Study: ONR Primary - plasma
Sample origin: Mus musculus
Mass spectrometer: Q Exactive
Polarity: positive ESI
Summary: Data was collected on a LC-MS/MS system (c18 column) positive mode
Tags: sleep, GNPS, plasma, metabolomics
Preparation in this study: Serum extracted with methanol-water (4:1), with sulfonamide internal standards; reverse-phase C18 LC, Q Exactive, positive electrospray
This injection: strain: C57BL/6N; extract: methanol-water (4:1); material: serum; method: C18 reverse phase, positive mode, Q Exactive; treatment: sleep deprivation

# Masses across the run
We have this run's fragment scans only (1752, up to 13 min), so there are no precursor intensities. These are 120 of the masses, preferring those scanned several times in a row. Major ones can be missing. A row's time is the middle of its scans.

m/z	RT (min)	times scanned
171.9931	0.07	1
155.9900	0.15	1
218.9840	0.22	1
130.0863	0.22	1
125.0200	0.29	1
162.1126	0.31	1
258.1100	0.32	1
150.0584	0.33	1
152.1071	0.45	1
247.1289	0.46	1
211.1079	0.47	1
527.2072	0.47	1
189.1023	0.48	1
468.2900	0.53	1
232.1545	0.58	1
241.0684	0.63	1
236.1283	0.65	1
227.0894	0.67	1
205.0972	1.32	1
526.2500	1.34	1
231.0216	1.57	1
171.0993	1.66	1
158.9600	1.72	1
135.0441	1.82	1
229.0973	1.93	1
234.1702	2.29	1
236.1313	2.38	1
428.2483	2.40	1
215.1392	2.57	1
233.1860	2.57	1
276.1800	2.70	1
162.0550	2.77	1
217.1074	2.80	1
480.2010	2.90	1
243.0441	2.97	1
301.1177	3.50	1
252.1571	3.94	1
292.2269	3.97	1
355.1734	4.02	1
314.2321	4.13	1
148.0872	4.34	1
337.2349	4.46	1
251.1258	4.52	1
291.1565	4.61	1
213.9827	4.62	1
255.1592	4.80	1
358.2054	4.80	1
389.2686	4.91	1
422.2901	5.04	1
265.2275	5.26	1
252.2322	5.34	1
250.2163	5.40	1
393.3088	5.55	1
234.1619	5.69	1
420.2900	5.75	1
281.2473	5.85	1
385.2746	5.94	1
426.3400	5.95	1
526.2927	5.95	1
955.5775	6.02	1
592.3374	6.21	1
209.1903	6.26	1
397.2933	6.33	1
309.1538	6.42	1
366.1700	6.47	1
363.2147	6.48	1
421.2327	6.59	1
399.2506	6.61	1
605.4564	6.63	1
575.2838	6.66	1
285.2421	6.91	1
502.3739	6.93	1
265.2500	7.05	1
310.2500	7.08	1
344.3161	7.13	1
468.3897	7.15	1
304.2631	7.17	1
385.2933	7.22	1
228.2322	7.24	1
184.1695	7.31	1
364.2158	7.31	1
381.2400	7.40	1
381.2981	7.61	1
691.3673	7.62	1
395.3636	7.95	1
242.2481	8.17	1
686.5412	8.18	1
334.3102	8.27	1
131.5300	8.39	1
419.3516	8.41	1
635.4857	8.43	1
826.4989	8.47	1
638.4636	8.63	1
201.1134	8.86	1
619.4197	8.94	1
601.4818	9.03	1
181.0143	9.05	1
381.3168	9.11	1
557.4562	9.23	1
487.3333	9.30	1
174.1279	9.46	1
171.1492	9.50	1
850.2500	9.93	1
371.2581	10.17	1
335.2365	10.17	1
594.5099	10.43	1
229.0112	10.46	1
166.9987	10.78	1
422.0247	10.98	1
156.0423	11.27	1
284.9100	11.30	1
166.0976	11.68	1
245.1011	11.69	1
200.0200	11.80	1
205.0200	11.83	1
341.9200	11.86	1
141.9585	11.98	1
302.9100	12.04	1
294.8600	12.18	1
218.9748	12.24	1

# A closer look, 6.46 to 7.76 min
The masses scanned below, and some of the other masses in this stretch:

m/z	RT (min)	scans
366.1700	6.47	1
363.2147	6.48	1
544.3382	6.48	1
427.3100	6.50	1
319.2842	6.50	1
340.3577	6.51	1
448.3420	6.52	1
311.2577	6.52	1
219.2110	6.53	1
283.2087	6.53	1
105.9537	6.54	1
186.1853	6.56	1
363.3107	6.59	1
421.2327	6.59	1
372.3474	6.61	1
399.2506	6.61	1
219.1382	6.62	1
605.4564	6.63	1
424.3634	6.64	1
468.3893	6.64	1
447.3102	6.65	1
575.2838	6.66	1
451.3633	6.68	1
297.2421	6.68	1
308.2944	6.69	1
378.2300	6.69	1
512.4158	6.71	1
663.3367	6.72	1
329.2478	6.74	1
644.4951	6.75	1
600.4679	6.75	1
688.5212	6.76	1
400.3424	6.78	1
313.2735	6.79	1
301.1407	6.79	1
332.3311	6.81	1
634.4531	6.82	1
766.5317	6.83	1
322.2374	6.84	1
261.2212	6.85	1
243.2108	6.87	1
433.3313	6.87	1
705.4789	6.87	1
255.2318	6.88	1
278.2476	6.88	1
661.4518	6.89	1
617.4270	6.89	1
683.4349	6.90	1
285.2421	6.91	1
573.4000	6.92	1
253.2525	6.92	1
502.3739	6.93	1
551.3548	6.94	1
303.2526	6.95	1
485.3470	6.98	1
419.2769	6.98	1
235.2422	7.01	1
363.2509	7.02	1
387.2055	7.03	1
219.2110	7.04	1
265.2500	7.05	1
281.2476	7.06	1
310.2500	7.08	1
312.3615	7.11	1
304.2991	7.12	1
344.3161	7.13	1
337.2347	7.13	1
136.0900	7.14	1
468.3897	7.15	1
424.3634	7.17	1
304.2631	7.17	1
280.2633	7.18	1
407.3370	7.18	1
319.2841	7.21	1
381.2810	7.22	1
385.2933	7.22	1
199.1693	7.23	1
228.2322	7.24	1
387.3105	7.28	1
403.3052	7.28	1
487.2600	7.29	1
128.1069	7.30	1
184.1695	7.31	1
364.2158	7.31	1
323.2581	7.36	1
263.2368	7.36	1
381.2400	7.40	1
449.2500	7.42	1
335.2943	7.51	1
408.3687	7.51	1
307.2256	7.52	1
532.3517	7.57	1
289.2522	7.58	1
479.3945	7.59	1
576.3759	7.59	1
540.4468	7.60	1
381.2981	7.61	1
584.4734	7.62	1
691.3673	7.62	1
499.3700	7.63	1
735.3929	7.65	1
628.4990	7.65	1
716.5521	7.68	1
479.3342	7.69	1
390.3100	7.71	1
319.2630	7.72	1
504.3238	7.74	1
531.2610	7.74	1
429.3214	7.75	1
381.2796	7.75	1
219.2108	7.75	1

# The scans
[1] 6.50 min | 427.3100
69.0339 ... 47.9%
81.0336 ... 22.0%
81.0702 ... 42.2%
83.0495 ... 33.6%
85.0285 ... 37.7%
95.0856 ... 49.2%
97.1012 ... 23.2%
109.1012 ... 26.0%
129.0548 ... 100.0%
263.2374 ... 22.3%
Low-mass fragments fit 129.0548 C6H9O3+, 109.1012 C8H13+, 97.1012 C7H13+, 95.0856 C7H11+, 85.0285 C4H5O2+, 83.0495 C5H7O+, 81.0702 C6H9+, 81.0336 C5H5O+, 69.0339 C4H5O+.

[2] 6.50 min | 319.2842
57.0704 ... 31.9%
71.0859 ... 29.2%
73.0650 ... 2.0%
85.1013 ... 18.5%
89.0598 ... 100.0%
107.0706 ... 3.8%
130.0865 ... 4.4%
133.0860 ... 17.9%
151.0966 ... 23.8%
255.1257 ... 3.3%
Likely formula C18H38O4 ([M+H]+, ion C18H39O4+). Class: Organooxygen compounds.
Fragment ions:
m/z 151.0966 C6H15O4+
m/z 85.1013 C6H13+
m/z 71.0859 C5H11+
m/z 57.0704 C4H9+

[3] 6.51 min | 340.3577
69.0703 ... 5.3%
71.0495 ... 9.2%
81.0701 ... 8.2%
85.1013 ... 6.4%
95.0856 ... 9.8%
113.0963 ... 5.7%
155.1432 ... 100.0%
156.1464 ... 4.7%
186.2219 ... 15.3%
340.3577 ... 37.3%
The ion is C22H46NO+.
Fragment ions:
m/z 340.3577 precursor
m/z 186.2219 C12H28N+
m/z 155.1432 C10H19O+
m/z 113.0963 C7H13O+
m/z 95.0856 C7H11+
m/z 85.1013 C6H13+
m/z 81.0701 C6H9+
m/z 71.0495 C4H7O+
m/z 69.0703 C5H9+

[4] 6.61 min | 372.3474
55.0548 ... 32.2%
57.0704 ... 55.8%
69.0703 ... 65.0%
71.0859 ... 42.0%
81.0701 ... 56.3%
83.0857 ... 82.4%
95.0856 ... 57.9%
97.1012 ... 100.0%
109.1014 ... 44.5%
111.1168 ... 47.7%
The ion is C22H46NO3+.
Fragment ions:
m/z 111.1168 C8H15+
m/z 109.1014 C8H13+
m/z 97.1012 C7H13+
m/z 95.0856 C7H11+
m/z 83.0857 C6H11+
m/z 81.0701 C6H9+
m/z 71.0859 C5H11+
m/z 69.0703 C5H9+
m/z 57.0704 C4H9+
m/z 55.0548 C4H7+

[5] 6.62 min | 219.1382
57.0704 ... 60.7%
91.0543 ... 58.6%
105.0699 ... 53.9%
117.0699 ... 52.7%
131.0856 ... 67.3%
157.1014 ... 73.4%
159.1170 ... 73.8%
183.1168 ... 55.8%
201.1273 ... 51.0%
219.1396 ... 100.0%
The ion is C14H19O2+.
Fragment ions:
m/z 219.1396 precursor
m/z 201.1273 C14H17O+
m/z 183.1168 C14H15+
m/z 159.1170 C12H15+
m/z 157.1014 C12H13+
m/z 131.0856 C10H11+
m/z 117.0699 C9H9+
m/z 105.0699 C8H9+
m/z 91.0543 C7H7+
m/z 57.0704 C4H9+

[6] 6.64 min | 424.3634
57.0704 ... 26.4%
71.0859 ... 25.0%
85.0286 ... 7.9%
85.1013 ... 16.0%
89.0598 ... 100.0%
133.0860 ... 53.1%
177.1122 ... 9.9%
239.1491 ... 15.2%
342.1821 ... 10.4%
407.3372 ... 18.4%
[M+NH4]+ of C22H46O6; a weak lead is Laureth-5, CCCCCCCCCCCCOCCOCCOCCOCCOCCO or something close to it. Class: Organooxygen compounds.
Fragment ions:
m/z 407.3372 C22H47O6+
m/z 239.1491 C10H23O6+
m/z 85.1013 C6H13+
m/z 85.0286 C4H5O2+
m/z 71.0859 C5H11+
m/z 57.0704 C4H9+

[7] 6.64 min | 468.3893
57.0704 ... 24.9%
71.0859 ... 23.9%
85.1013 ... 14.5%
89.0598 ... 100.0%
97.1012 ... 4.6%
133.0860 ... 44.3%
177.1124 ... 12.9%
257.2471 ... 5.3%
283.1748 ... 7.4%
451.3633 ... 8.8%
[M+NH4]+ of C24H50O7; a weak lead is Hexaethylene glycol monododecyl ether, CCCCCCCCCCCCOCCOCCOCCOCCOCCOCCO or something close to it. Class: Organooxygen compounds.
Fragment ions:
m/z 451.3633 C24H51O7+
m/z 283.1748 C12H27O7+
m/z 257.2471 C16H33O2+
m/z 97.1012 C7H13+
m/z 85.1013 C6H13+
m/z 71.0859 C5H11+
m/z 57.0704 C4H9+

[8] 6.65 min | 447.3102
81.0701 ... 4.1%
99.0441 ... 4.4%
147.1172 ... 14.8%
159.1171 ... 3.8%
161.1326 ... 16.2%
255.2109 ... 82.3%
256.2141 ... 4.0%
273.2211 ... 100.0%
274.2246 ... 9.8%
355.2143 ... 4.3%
Likely formula C27H42O5 ([M+H]+, ion C27H43O5+). Class: Steroids and steroid derivatives.
Fragment ions:
m/z 273.2211 C19H29O+
m/z 255.2109 C19H27+
m/z 161.1326 C12H17+
m/z 147.1172 C11H15+
m/z 99.0441 C5H7O2+
m/z 81.0701 C6H9+

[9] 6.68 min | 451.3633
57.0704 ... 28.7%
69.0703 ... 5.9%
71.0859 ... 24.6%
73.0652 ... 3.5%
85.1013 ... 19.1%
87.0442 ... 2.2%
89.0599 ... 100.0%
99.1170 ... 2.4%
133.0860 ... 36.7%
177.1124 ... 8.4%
Elutes with scan 7, and the two masses fit one molecule, C24H50O7, as [M+NH4]+ there and [M+H]+ here. The ion is then C24H51O7+.
Fragment ions:
m/z 85.1013 C6H13+
m/z 71.0859 C5H11+
m/z 69.0703 C5H9+
m/z 57.0704 C4H9+

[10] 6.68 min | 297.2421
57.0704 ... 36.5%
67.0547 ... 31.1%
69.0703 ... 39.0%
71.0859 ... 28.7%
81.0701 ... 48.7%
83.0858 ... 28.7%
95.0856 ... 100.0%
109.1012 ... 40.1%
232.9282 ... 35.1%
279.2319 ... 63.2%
The ion is C18H33O3+.
Fragment ions:
m/z 279.2319 C18H31O2+
m/z 109.1012 C8H13+
m/z 95.0856 C7H11+
m/z 83.0858 C6H11+
m/z 81.0701 C6H9+
m/z 71.0859 C5H11+
m/z 69.0703 C5H9+
m/z 67.0547 C5H7+
m/z 57.0704 C4H9+

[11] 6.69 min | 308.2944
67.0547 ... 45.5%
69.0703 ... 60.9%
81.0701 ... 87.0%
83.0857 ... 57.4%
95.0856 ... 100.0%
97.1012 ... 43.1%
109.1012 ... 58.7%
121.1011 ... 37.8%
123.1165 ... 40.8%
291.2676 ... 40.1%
The ion is C20H38NO+.
Fragment ions:
m/z 291.2676 C20H35O+
m/z 123.1165 C9H15+
m/z 121.1011 C9H13+
m/z 109.1012 C8H13+
m/z 97.1012 C7H13+
m/z 95.0856 C7H11+
m/z 83.0857 C6H11+
m/z 81.0701 C6H9+
m/z 69.0703 C5H9+
m/z 67.0547 C5H7+

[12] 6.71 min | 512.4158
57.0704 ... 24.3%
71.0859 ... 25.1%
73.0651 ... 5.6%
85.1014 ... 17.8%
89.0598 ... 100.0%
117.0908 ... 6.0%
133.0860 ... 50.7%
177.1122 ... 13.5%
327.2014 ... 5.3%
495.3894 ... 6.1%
[M+NH4]+ of C26H54O8; a weak lead is Dodecylheptaglycol, CCCCCCCCCCCCOCCOCCOCCOCCOCCOCCOCCO or something close to it. Class: Organooxygen compounds.
Fragment ions:
m/z 495.3894 C26H55O8+
m/z 327.2014 C14H31O8+
m/z 177.1122 C8H17O4+
m/z 133.0860 C6H13O3+
m/z 117.0908 C6H13O2+
m/z 89.0598 C4H9O2+
m/z 85.1014 C6H13+
m/z 73.0651 C4H9O+
m/z 71.0859 C5H11+
m/z 57.0704 C4H9+

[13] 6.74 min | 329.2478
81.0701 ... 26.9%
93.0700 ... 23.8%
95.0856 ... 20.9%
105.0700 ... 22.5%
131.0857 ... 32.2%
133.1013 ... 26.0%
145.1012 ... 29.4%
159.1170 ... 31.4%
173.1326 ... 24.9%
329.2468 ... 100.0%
The ion is C22H33O2+.
Fragment ions:
m/z 329.2468 precursor
m/z 173.1326 C13H17+
m/z 159.1170 C12H15+
m/z 145.1012 C11H13+
m/z 133.1013 C10H13+
m/z 131.0857 C10H11+
m/z 105.0700 C8H9+
m/z 95.0856 C7H11+
m/z 93.0700 C7H9+
m/z 81.0701 C6H9+

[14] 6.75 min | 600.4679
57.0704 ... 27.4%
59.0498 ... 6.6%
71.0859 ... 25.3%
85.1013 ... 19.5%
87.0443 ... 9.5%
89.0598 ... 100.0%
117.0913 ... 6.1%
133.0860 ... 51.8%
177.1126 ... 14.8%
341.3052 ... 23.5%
Polidocanol, C30H62O10, [M+NH4]+, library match (level 2). SMILES CCCCCCCCCCCCOCCOCCOCCOCCOCCOCCOCCOCCOCCO Chain, branch and double-bond positions are not determined. Belongs to Organic oxygen compounds / Organooxygen compounds.
Fragment ions:
m/z 177.1126 C8H17O4+
m/z 133.0860 C6H13O3+
m/z 117.0913 C6H13O2+
m/z 89.0598 C4H9O2+
m/z 87.0443 C4H7O2+
m/z 85.1013 C6H13+
m/z 71.0859 C5H11+
m/z 57.0704 C4H9+

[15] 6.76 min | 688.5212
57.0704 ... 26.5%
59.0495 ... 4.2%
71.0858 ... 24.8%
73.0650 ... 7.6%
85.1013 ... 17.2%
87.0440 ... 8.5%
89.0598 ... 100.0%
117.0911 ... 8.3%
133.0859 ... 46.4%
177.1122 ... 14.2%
[M+NH4]+ of C34H70O12; a weak lead is CCCCCCCCCCCCOCCOCCOCCOCCOCCOCCOCCOCCOCCOCCOCCO or something close to it. Class: Organooxygen compounds.
Fragment ions:
m/z 177.1122 C8H17O4+
m/z 133.0859 C6H13O3+
m/z 117.0911 C6H13O2+
m/z 89.0598 C4H9O2+
m/z 87.0440 C4H7O2+
m/z 85.1013 C6H13+
m/z 73.0650 C4H9O+
m/z 71.0858 C5H11+
m/z 59.0495 C3H7O+
m/z 57.0704 C4H9+

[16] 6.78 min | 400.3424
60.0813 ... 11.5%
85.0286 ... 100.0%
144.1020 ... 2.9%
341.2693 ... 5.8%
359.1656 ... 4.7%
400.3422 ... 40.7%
The ion is C23H46NO4+. Class: Fatty Acyls.
Fragment ions:
m/z 400.3422 precursor
m/z 341.2693 C20H37O4+
m/z 85.0286 C4H5O2+
m/z 60.0813 C3H10N+

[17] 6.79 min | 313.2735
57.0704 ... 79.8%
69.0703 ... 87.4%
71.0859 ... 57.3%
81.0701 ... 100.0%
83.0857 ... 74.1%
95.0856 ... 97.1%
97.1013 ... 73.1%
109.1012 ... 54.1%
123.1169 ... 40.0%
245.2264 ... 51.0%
The ion is C19H37O3+. Class: Fatty Acyls.
Fragment ions:
m/z 245.2264 C18H29+
m/z 123.1169 C9H15+
m/z 109.1012 C8H13+
m/z 97.1013 C7H13+
m/z 95.0856 C7H11+
m/z 83.0857 C6H11+
m/z 81.0701 C6H9+
m/z 71.0859 C5H11+
m/z 69.0703 C5H9+
m/z 57.0704 C4H9+

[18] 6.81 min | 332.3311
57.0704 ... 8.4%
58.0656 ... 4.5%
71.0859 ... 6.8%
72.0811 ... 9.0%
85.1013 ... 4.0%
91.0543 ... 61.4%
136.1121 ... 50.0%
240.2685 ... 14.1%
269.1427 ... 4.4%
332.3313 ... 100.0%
The ion is C23H42N+. Class: Benzene and substituted derivatives.
Fragment ions:
m/z 332.3313 precursor
m/z 240.2685 C16H34N+
m/z 136.1121 C9H14N+
m/z 91.0543 C7H7+
m/z 85.1013 C6H13+
m/z 72.0811 C4H10N+
m/z 71.0859 C5H11+
m/z 58.0656 C3H8N+
m/z 57.0704 C4H9+
Chance of each structure for C23H42N [M]+:
benzyl-dimethyl-tetradecan-2-ylazanium, CCCCCCCCCCCCC(C)[N+](C)(C)Cc1ccccc1 0.12
Benzyl-dimethyl-tetradecylammonium, CCCCCCCCCCCCCC[N+](C)(C)Cc1ccccc1 0.06
none of these 0.82

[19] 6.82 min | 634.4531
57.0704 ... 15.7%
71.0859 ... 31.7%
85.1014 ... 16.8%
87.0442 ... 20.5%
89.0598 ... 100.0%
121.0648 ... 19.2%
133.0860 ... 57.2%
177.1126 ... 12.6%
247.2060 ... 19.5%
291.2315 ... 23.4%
Level 2: Nonoxynol-9 | C33H60O10 | [M+NH4]+ | CCCCCCCCCc1ccc(OCCOCCOCCOCCOCCOCCOCCOCCOCCO)cc1. Class: Phenol ethers.
Fragment ions:
m/z 291.2315 C19H31O2+ (*CCOCCOc1ccc(CCCCCCCCC)cc1)
m/z 247.2060 C17H27O+ (*CCOc1ccc(CCCCCCCCC)cc1)
m/z 177.1126 C8H17O4+ (*CCOCCOCCOCCO)
m/z 133.0860 C6H13O3+ (*CCOCCOCCO)
m/z 121.0648 C8H9O+
m/z 89.0598 C4H9O2+ (*CCOCCO)
m/z 87.0442 C4H7O2+
m/z 85.1014 C6H13+ (*CCCCCC)
m/z 71.0859 C5H11+ (*CCCCC)
m/z 57.0704 C4H9+ (*CCCC)

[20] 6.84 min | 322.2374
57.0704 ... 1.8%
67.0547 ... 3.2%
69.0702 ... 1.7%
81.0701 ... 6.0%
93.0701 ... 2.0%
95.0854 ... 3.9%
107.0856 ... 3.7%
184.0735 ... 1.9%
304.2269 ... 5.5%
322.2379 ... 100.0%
Best formula C19H31NO3 as [M+H]+; not identified further.
Fragment ions:
m/z 322.2379 precursor
m/z 304.2269 C19H30NO2+
m/z 107.0856 C8H11+
m/z 95.0854 C7H11+
m/z 93.0701 C7H9+
m/z 81.0701 C6H9+
m/z 69.0702 C5H9+
m/z 67.0547 C5H7+
m/z 57.0704 C4H9+

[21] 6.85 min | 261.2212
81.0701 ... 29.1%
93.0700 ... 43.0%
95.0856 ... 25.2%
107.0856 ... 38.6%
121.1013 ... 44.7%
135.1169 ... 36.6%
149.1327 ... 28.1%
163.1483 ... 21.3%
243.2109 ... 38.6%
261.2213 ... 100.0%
The ion is C18H29O+.
Fragment ions:
m/z 261.2213 precursor
m/z 243.2109 C18H27+
m/z 163.1483 C12H19+
m/z 149.1327 C11H17+
m/z 135.1169 C10H15+
m/z 121.1013 C9H13+
m/z 107.0856 C8H11+
m/z 95.0856 C7H11+
m/z 93.0700 C7H9+
m/z 81.0701 C6H9+

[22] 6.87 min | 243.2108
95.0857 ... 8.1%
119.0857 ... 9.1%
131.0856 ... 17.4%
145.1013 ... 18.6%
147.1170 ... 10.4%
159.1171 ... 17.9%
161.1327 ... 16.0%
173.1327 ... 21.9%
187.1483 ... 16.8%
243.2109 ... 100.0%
The ion is C18H27+. May be an in-source fragment.
Fragment ions:
m/z 243.2109 precursor
m/z 187.1483 C14H19+
m/z 173.1327 C13H17+
m/z 161.1327 C12H17+
m/z 159.1171 C12H15+
m/z 147.1170 C11H15+
m/z 145.1013 C11H13+
m/z 131.0856 C10H11+
m/z 119.0857 C9H11+
m/z 95.0857 C7H11+

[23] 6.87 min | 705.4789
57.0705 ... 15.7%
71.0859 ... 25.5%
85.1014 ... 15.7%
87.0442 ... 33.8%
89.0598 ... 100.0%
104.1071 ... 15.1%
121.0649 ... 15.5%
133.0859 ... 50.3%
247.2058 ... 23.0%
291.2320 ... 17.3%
[M+H]+ of C37H68O12; a weak lead is CCCCCCCCCc1ccc(OCCOCCOCCOCCOCCOCCOCCOCCOCCOCCOCCO)cc1 or something close to it. Class: Phenol ethers.
Fragment ions:
m/z 291.2320 C19H31O2+
m/z 247.2058 C17H27O+
m/z 133.0859 C6H13O3+
m/z 121.0649 C8H9O+
m/z 89.0598 C4H9O2+
m/z 87.0442 C4H7O2+
m/z 85.1014 C6H13+
m/z 71.0859 C5H11+
m/z 57.0705 C4H9+
Chance of each structure for C37H68O12 [M+H]+:
CCCCCCCCCc1ccc(OCCOCCOCCOCCOCCOCCOCCOCCOCCOCCOCCO)cc1 0.30
none of these 0.70

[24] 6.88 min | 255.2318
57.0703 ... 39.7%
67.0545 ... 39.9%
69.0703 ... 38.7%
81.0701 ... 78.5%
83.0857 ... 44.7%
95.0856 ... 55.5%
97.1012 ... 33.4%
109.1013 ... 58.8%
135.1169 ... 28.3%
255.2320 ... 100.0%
The ion is C16H31O2+.
Fragment ions:
m/z 255.2320 precursor
m/z 135.1169 C10H15+
m/z 109.1013 C8H13+
m/z 97.1012 C7H13+
m/z 95.0856 C7H11+
m/z 83.0857 C6H11+
m/z 81.0701 C6H9+
m/z 69.0703 C5H9+
m/z 67.0545 C5H7+
m/z 57.0703 C4H9+

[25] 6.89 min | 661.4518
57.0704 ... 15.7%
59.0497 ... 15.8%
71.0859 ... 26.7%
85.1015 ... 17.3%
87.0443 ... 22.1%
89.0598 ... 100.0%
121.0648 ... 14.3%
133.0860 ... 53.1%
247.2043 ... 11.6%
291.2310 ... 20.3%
[M+H]+ of C35H64O11; a weak lead is CCCCCCCCCc1ccc(OCCOCCOCCOCCOCCOCCOCCOCCOCCOCCO)cc1 or something close to it. Class: Phenol ethers.
Fragment ions:
m/z 291.2310 C19H31O2+
m/z 133.0860 C6H13O3+
m/z 121.0648 C8H9O+
m/z 89.0598 C4H9O2+
m/z 87.0443 C4H7O2+
m/z 85.1015 C6H13+
m/z 71.0859 C5H11+
m/z 59.0497 C3H7O+
m/z 57.0704 C4H9+
Chance of each structure for C35H64O11 [M+H]+:
CCCCCCCCCc1ccc(OCCOCCOCCOCCOCCOCCOCCOCCOCCOCCO)cc1 0.33
CC(C)CC(C)CC(C)c1ccc(OCCOCCOCCOCCOCCOCCOCCOCCOCCOCCO)cc1 0.08
CC(C)C(C)CC(C)(C)c1ccc(OCCOCCOCCOCCOCCOCCOCCOCCOCCOCCO)cc1 0.06
CCCCCCC(C)(C)c1ccc(OCCOCCOCCOCCOCCOCCOCCOCCOCCOCCO)cc1 0.04
CCCCCCCCCc1ccccc1OCCOCCOCCOCCOCCOCCOCCOCCOCCOCCO 0.03
none of these 0.46

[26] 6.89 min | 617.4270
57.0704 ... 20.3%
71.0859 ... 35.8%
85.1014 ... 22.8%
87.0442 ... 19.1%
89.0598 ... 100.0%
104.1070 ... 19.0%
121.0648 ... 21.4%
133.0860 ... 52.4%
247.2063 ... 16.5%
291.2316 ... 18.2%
Comes out with scan 19, and together they fit one molecule, C33H60O10, as [M+NH4]+ there and [M+H]+ here. [M+H]+ of C33H60O10, probably Nonoxynol-9, CCCCCCCCCc1ccc(OCCOCCOCCOCCOCCOCCOCCOCCOCCO)cc1. Class: Phenol ethers.
Fragment ions:
m/z 291.2316 C19H31O2+ (*CCOCCOc1ccc(CCCCCCCCC)cc1)
m/z 247.2063 C17H27O+ (*CCOc1ccc(CCCCCCCCC)cc1)
m/z 133.0860 C6H13O3+ (*CCOCCOCCO)
m/z 121.0648 C8H9O+
m/z 89.0598 C4H9O2+ (*CCOCCO)
m/z 87.0442 C4H7O2+
m/z 85.1014 C6H13+ (*CCCCCC)
m/z 71.0859 C5H11+ (*CCCCC)
m/z 57.0704 C4H9+ (*CCCC)
Chance of each structure for C33H60O10 [M+H]+:
Nonoxynol-9, CCCCCCCCCc1ccc(OCCOCCOCCOCCOCCOCCOCCOCCOCCO)cc1 0.75
CCC(C)CC(C)(CC)c1ccc(OCCOCCOCCOCCOCCOCCOCCOCCOCCO)cc1 0.04
none of these 0.21

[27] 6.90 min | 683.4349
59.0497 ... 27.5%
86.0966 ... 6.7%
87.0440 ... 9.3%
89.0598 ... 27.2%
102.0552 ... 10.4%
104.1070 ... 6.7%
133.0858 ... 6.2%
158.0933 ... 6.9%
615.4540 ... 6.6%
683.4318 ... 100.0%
Comes out with scan 25, and together they fit one molecule, C35H64O11, as [M+H]+ there and [M+Na]+ here. From this scan alone: Low-mass fragments fit 133.0858 C6H13O3+, 104.1070 C5H14NO+, 102.0552 C4H8NO2+, 89.0598 C4H9O2+, 87.0440 C4H7O2+, 86.0966 C5H12N+, 59.0497 C3H7O+.

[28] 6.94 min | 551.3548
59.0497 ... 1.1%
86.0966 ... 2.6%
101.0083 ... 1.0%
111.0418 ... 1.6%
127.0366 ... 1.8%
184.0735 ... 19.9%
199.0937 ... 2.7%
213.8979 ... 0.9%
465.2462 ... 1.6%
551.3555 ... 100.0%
Low-mass fragments fit 86.0966 C5H12N+, 59.0497 C3H7O+.

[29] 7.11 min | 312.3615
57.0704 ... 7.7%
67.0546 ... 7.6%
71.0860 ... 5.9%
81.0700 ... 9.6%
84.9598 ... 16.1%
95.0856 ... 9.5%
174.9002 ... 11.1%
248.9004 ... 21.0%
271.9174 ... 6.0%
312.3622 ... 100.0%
Low-mass fragments fit 95.0856 C7H11+, 81.0700 C6H9+, 71.0860 C5H11+, 67.0546 C5H7+, 57.0704 C4H9+.

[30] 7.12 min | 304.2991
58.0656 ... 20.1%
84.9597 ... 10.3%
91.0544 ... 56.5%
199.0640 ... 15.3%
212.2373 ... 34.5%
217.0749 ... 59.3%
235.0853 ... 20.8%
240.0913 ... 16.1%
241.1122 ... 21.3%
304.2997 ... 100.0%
Tentative composition C21H38N+.

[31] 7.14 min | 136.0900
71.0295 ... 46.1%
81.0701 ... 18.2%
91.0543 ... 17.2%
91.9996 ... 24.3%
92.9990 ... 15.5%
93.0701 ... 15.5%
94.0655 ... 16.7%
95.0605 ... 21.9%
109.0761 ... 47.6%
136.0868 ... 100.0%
Low-mass fragments fit 93.0701 C7H9+, 91.0543 C7H7+, 81.0701 C6H9+.

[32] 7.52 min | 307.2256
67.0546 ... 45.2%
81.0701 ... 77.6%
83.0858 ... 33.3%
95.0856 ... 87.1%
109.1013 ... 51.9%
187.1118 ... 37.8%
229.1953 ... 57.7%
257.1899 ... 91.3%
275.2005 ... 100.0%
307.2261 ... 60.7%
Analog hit: FA 18:2;O methyl ester | [M+H-H2O]+ | delta +13.9793 | +O -H2. Ion formula C19H31O3+. The link is tentative.
Fragment ions:
m/z 307.2261 precursor
m/z 275.2005 C18H27O2+
m/z 257.1899 C18H25O+
m/z 109.1013 C8H13+
m/z 95.0856 C7H11+
m/z 83.0858 C6H11+
m/z 81.0701 C6H9+
m/z 67.0546 C5H7+

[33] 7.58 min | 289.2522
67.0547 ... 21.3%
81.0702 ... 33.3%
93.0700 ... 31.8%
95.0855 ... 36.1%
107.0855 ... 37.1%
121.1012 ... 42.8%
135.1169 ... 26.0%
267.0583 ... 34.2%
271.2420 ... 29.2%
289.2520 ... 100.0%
The ion is C20H33O+. Class: Fatty Acyls.
Fragment ions:
m/z 289.2520 precursor
m/z 271.2420 C20H31+
m/z 135.1169 C10H15+
m/z 121.1012 C9H13+
m/z 107.0855 C8H11+
m/z 95.0855 C7H11+
m/z 93.0700 C7H9+
m/z 81.0702 C6H9+
m/z 67.0547 C5H7+

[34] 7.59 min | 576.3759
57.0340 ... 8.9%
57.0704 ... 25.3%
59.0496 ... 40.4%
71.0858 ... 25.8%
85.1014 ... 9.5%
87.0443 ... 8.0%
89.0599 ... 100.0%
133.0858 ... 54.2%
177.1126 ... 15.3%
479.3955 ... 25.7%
[M+NH4]+ of C26H54O10S; a weak lead is CCCCCCCCCCCCCCOCCOCCOCCOCCOCCOCCOS(=O)(=O)O or something close to it. Class: Organic sulfuric acids and derivatives.
Fragment ions:
m/z 479.3955 C26H55O7+
m/z 177.1126 C8H17O4+
m/z 133.0858 C6H13O3+
m/z 89.0599 C4H9O2+
m/z 87.0443 C4H7O2+
m/z 85.1014 C6H13+
m/z 71.0858 C5H11+
m/z 59.0496 C3H7O+
m/z 57.0704 C4H9+
m/z 57.0340 C3H5O+

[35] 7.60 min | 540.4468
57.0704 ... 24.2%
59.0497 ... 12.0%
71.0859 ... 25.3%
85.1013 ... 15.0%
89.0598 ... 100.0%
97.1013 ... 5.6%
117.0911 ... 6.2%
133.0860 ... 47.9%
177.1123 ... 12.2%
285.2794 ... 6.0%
Likely formula C28H58O8 ([M+NH4]+, ion C28H62NO8+). Class: Organooxygen compounds.
Fragment ions:
m/z 285.2794 C18H37O2+
m/z 117.0911 C6H13O2+
m/z 97.1013 C7H13+
m/z 85.1013 C6H13+
m/z 71.0859 C5H11+
m/z 59.0497 C3H7O+
m/z 57.0704 C4H9+
Chance of each structure for C28H58O8 [M+NH4]+:
CCCCCCCCCCCCCCOCCOCCOCCOCCOCCOCCOCCO 0.48
none of these 0.52

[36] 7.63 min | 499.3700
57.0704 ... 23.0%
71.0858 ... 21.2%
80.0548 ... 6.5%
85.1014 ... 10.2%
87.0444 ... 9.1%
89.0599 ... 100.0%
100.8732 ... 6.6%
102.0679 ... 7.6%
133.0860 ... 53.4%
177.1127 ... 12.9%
Low-mass fragments fit 133.0860 C6H13O3+, 89.0599 C4H9O2+, 87.0444 C4H7O2+, 85.1014 C6H13+, 71.0858 C5H11+, 57.0704 C4H9+.

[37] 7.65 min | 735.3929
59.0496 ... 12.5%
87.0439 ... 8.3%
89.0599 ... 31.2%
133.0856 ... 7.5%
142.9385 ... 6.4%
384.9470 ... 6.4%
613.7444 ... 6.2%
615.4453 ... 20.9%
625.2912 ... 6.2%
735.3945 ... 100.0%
Low-mass fragments fit 133.0856 C6H13O3+, 89.0599 C4H9O2+, 87.0439 C4H7O2+, 59.0496 C3H7O+.

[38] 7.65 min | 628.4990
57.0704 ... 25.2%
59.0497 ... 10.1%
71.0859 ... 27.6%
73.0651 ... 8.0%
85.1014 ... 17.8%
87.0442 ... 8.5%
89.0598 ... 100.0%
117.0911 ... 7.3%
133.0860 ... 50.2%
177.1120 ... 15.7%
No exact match. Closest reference: Polidocanol, CCCCCCCCCCCCOCCOCCOCCOCCOCCOCCOCCOCCOCCO ([M+NH4]+ 600.4681), shifted by +28.0313 (+C2H4). Likely C32H66O10, observed as [M+NH4]+. Most simply C2H4 more (chain two carbons longer, or two methyls), position undetermined. The link is tentative.
Fragment ions:
m/z 177.1120 C8H17O4+
m/z 133.0860 C6H13O3+
m/z 117.0911 C6H13O2+
m/z 89.0598 C4H9O2+
m/z 87.0442 C4H7O2+
m/z 85.1014 C6H13+
m/z 73.0651 C4H9O+
m/z 71.0859 C5H11+
m/z 57.0704 C4H9+

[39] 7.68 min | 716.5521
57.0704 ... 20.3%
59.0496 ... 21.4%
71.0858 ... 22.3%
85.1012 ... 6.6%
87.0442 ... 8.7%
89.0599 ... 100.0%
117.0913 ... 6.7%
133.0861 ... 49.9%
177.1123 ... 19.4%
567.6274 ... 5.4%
[M+NH4]+ of C36H74O12; a weak lead is CCCCCCCCCCCCCCOCCOCCOCCOCCOCCOCCOCCOCCOCCOCCOCCO or something close to it. Class: Organooxygen compounds.
Fragment ions:
m/z 177.1123 C8H17O4+
m/z 133.0861 C6H13O3+
m/z 117.0913 C6H13O2+
m/z 89.0599 C4H9O2+
m/z 87.0442 C4H7O2+
m/z 85.1012 C6H13+
m/z 71.0858 C5H11+
m/z 59.0496 C3H7O+
m/z 57.0704 C4H9+

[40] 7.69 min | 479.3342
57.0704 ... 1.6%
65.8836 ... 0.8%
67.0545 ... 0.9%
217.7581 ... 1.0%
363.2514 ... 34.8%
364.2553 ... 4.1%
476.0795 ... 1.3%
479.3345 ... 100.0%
The ion is C26H48NaO6+.
Fragment ions:
m/z 479.3345 precursor
m/z 363.2514 C20H36NaO4+
m/z 57.0704 C4H9+
Chance of each structure for C26H48O6 [M+Na]+:
4,7-di(hexanoyloxy)octyl hexanoate, CCCCCC(=O)OCCCC(CCC(C)OC(=O)CCCCC)OC(=O)CCCCC 0.16
none of these 0.84

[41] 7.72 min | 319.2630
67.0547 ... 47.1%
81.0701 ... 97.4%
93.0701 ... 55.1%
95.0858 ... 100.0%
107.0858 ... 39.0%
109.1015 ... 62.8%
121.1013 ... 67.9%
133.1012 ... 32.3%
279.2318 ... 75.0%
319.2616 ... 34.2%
The ion is C21H35O2+.
Fragment ions:
m/z 319.2616 precursor
m/z 279.2318 C18H31O2+
m/z 133.1012 C10H13+
m/z 121.1013 C9H13+
m/z 109.1015 C8H13+
m/z 107.0858 C8H11+
m/z 95.0858 C7H11+
m/z 93.0701 C7H9+
m/z 81.0701 C6H9+
m/z 67.0547 C5H7+

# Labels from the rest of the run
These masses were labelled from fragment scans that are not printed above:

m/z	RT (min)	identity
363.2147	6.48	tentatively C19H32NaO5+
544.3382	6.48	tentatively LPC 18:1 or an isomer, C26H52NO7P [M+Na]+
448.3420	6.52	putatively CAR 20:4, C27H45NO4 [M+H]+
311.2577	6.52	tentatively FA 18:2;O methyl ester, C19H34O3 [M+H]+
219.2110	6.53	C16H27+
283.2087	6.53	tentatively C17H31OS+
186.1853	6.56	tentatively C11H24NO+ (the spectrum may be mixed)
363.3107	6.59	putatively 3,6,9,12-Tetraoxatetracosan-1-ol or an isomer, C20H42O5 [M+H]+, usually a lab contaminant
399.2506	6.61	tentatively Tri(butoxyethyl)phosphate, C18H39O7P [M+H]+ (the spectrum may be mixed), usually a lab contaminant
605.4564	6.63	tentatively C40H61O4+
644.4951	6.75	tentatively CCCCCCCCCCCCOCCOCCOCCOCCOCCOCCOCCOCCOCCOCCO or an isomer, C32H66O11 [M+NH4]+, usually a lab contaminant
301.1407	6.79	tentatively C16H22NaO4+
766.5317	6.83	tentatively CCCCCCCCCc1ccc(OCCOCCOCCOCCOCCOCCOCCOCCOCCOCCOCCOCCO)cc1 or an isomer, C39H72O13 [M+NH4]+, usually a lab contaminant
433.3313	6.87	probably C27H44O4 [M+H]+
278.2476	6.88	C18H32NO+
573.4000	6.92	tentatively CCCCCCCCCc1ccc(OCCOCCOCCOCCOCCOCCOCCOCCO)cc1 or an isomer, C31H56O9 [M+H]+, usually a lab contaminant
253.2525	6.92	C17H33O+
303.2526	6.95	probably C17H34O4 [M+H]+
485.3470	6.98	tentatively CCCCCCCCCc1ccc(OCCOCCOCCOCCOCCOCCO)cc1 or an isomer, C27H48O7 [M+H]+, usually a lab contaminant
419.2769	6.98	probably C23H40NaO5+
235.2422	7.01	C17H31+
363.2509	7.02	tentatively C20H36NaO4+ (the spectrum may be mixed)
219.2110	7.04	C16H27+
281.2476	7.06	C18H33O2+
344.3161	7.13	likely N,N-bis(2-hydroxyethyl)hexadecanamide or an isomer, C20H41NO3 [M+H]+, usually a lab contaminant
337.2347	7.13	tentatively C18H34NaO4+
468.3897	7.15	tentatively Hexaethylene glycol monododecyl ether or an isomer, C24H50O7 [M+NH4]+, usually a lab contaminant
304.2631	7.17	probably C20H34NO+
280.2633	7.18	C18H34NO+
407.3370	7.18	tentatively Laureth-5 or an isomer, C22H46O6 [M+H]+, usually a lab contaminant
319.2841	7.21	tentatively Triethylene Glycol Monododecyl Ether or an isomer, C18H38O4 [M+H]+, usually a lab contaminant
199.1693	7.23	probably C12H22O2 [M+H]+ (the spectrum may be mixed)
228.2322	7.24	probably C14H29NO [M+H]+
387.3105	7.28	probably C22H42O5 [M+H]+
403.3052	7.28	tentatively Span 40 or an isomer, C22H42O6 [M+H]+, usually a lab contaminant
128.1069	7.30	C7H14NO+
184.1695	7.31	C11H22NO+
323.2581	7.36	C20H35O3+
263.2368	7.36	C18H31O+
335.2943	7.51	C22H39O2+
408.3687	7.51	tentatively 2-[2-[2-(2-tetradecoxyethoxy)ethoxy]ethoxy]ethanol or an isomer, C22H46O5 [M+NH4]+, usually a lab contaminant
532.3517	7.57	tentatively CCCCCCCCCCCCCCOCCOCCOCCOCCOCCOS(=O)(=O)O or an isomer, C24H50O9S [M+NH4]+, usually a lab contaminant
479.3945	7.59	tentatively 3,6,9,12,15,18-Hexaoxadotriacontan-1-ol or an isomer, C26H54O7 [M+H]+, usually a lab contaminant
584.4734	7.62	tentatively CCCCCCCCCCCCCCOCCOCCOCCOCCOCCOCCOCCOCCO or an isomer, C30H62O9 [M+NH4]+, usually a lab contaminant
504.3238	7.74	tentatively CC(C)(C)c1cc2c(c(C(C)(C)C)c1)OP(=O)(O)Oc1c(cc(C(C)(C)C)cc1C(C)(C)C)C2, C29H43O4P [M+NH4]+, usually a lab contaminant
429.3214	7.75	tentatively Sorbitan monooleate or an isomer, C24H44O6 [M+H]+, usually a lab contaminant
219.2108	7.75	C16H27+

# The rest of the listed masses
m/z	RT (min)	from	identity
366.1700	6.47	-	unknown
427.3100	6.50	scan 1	unknown
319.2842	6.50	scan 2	probably C18H38O4 [M+H]+
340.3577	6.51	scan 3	C22H46NO+
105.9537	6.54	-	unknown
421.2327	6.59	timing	probably [M+Na]+ of the molecule that gives 399.2506 (tentatively Tri(butoxyethyl)phosphate), usually a lab contaminant
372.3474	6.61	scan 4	C22H46NO3+
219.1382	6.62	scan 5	C14H19O2+
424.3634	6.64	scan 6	tentatively Laureth-5 or an isomer, C22H46O6 [M+NH4]+, usually a lab contaminant
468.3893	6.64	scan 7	tentatively Hexaethylene glycol monododecyl ether or an isomer, C24H50O7 [M+NH4]+, usually a lab contaminant
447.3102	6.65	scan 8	probably C27H42O5 [M+H]+
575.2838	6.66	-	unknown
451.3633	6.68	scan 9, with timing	probably [M+H]+ of the molecule that gives 468.3893 (tentatively Hexaethylene glycol monododecyl ether or an isomer), usually a lab contaminant
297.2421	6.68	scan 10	C18H33O3+
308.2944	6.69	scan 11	C20H38NO+
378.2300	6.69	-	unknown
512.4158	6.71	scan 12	tentatively Dodecylheptaglycol or an isomer, C26H54O8 [M+NH4]+, usually a lab contaminant
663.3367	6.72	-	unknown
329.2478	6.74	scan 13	C22H33O2+
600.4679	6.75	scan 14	putatively Polidocanol or an isomer, C30H62O10 [M+NH4]+, usually a lab contaminant
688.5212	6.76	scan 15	tentatively CCCCCCCCCCCCOCCOCCOCCOCCOCCOCCOCCOCCOCCOCCOCCO or an isomer, C34H70O12 [M+NH4]+, usually a lab contaminant
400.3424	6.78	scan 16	C23H46NO4+
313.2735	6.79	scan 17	C19H37O3+
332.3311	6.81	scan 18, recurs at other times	C23H42N+ (perhaps background, or a peak's tail)
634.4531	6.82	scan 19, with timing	probably [M+NH4]+ of the molecule that gives 617.4270 (likely Nonoxynol-9), usually a lab contaminant
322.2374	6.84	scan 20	probably C19H31NO3 [M+H]+
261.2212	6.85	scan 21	C18H29O+
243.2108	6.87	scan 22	C18H27+
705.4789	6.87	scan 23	tentatively CCCCCCCCCc1ccc(OCCOCCOCCOCCOCCOCCOCCOCCOCCOCCOCCO)cc1 or an isomer, C37H68O12 [M+H]+, usually a lab contaminant
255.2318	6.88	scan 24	C16H31O2+
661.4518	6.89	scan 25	tentatively CCCCCCCCCc1ccc(OCCOCCOCCOCCOCCOCCOCCOCCOCCOCCO)cc1 or an isomer, C35H64O11 [M+H]+, usually a lab contaminant
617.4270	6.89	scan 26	likely Nonoxynol-9, C33H60O10 [M+H]+, usually a lab contaminant
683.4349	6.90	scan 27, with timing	probably [M+Na]+ of the molecule that gives 661.4518 (C35H64O11), usually a lab contaminant
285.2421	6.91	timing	probably [M+H-H2O]+ of the molecule that gives 303.2526 (C17H34O4)
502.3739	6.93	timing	probably [M+NH4]+ of the molecule that gives 485.3470 (tentatively CCCCCCCCCc1ccc(OCCOCCOCCOCCOCCOCCO)cc1 or an isomer), usually a lab contaminant
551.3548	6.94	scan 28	unknown
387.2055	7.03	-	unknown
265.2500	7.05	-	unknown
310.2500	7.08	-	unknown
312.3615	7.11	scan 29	unknown
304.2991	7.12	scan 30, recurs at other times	tentatively C21H38N+ (perhaps background, or a peak's tail)
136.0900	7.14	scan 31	unknown
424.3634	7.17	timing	probably [M+NH4]+ of the molecule that gives 407.3370 (tentatively Laureth-5 or an isomer), usually a lab contaminant
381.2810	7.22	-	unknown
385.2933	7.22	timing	probably [M+H-H2O]+ of the molecule that gives 403.3052 (tentatively Span 40 or an isomer), usually a lab contaminant
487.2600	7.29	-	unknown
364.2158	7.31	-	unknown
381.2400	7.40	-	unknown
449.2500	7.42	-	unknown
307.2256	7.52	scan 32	C19H31O3+
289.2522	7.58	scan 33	C20H33O+
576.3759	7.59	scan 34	tentatively CCCCCCCCCCCCCCOCCOCCOCCOCCOCCOCCOS(=O)(=O)O or an isomer, C26H54O10S [M+NH4]+, usually a lab contaminant
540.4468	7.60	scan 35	probably C28H58O8 [M+NH4]+, in a PEG-type series, so probably a contaminant
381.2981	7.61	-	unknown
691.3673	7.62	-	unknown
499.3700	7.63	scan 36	unknown
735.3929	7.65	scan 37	unknown
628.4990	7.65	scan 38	probably C32H66O10 [M+NH4]+, in a PEG-type series, so probably a contaminant
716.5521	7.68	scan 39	tentatively CCCCCCCCCCCCCCOCCOCCOCCOCCOCCOCCOCCOCCOCCOCCOCCO or an isomer, C36H74O12 [M+NH4]+, usually a lab contaminant
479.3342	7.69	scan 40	C26H48NaO6+
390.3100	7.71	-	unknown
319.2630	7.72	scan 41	C21H35O2+
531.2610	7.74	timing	probably [M+2Na-H]+ of the molecule that gives 504.3238 (C29H43O4P), usually a lab contaminant
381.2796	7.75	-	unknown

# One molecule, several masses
- At 6.61 min, 2 masses probably come from one molecule, tentatively Tri(butoxyethyl)phosphate (C18H39O7P), usually a lab contaminant: 399.2506 [M+H]+ and 421.2327 [M+Na]+.
- At 6.64 min, 2 masses probably come from one molecule, tentatively Hexaethylene glycol monododecyl ether or an isomer (C24H50O7), usually a lab contaminant: 468.3893 [M+NH4]+ and 451.3633 [M+H]+.
- At 6.89 min, 2 masses probably come from one molecule, tentatively CCCCCCCCCc1ccc(OCCOCCOCCOCCOCCOCCOCCOCCOCCOCCO)cc1 or an isomer (C35H64O11), usually a lab contaminant: 661.4518 [M+H]+ and 683.4349 [M+Na]+.
- At 6.89 min, 2 masses probably come from one molecule, likely Nonoxynol-9 (C33H60O10), usually a lab contaminant: 617.4270 [M+H]+ and 634.4531 [M+NH4]+.
- At 6.95 min, 2 masses probably come from one molecule, C17H34O4: 303.2526 [M+H]+ and 285.2421 [M+H-H2O]+.
- At 6.98 min, 2 masses probably come from one molecule, tentatively CCCCCCCCCc1ccc(OCCOCCOCCOCCOCCOCCO)cc1 or an isomer (C27H48O7), usually a lab contaminant: 485.3470 [M+H]+ and 502.3739 [M+NH4]+.
- At 7.18 min, 2 masses probably come from one molecule, tentatively Laureth-5 or an isomer (C22H46O6), usually a lab contaminant: 407.3370 [M+H]+ and 424.3634 [M+NH4]+.
- At 7.28 min, 2 masses probably come from one molecule, tentatively Span 40 or an isomer (C22H42O6), usually a lab contaminant: 403.3052 [M+H]+ and 385.2933 [M+H-H2O]+.
- At 7.74 min, 2 masses probably come from one molecule, tentatively CC(C)(C)c1cc2c(c(C(C)(C)C)c1)OP(=O)(O)Oc1c(cc(C(C)(C)C)cc1C(C)(C)C)C2 (C29H43O4P), usually a lab contaminant: 504.3238 [M+NH4]+ and 531.2610 [M+2Na-H]+.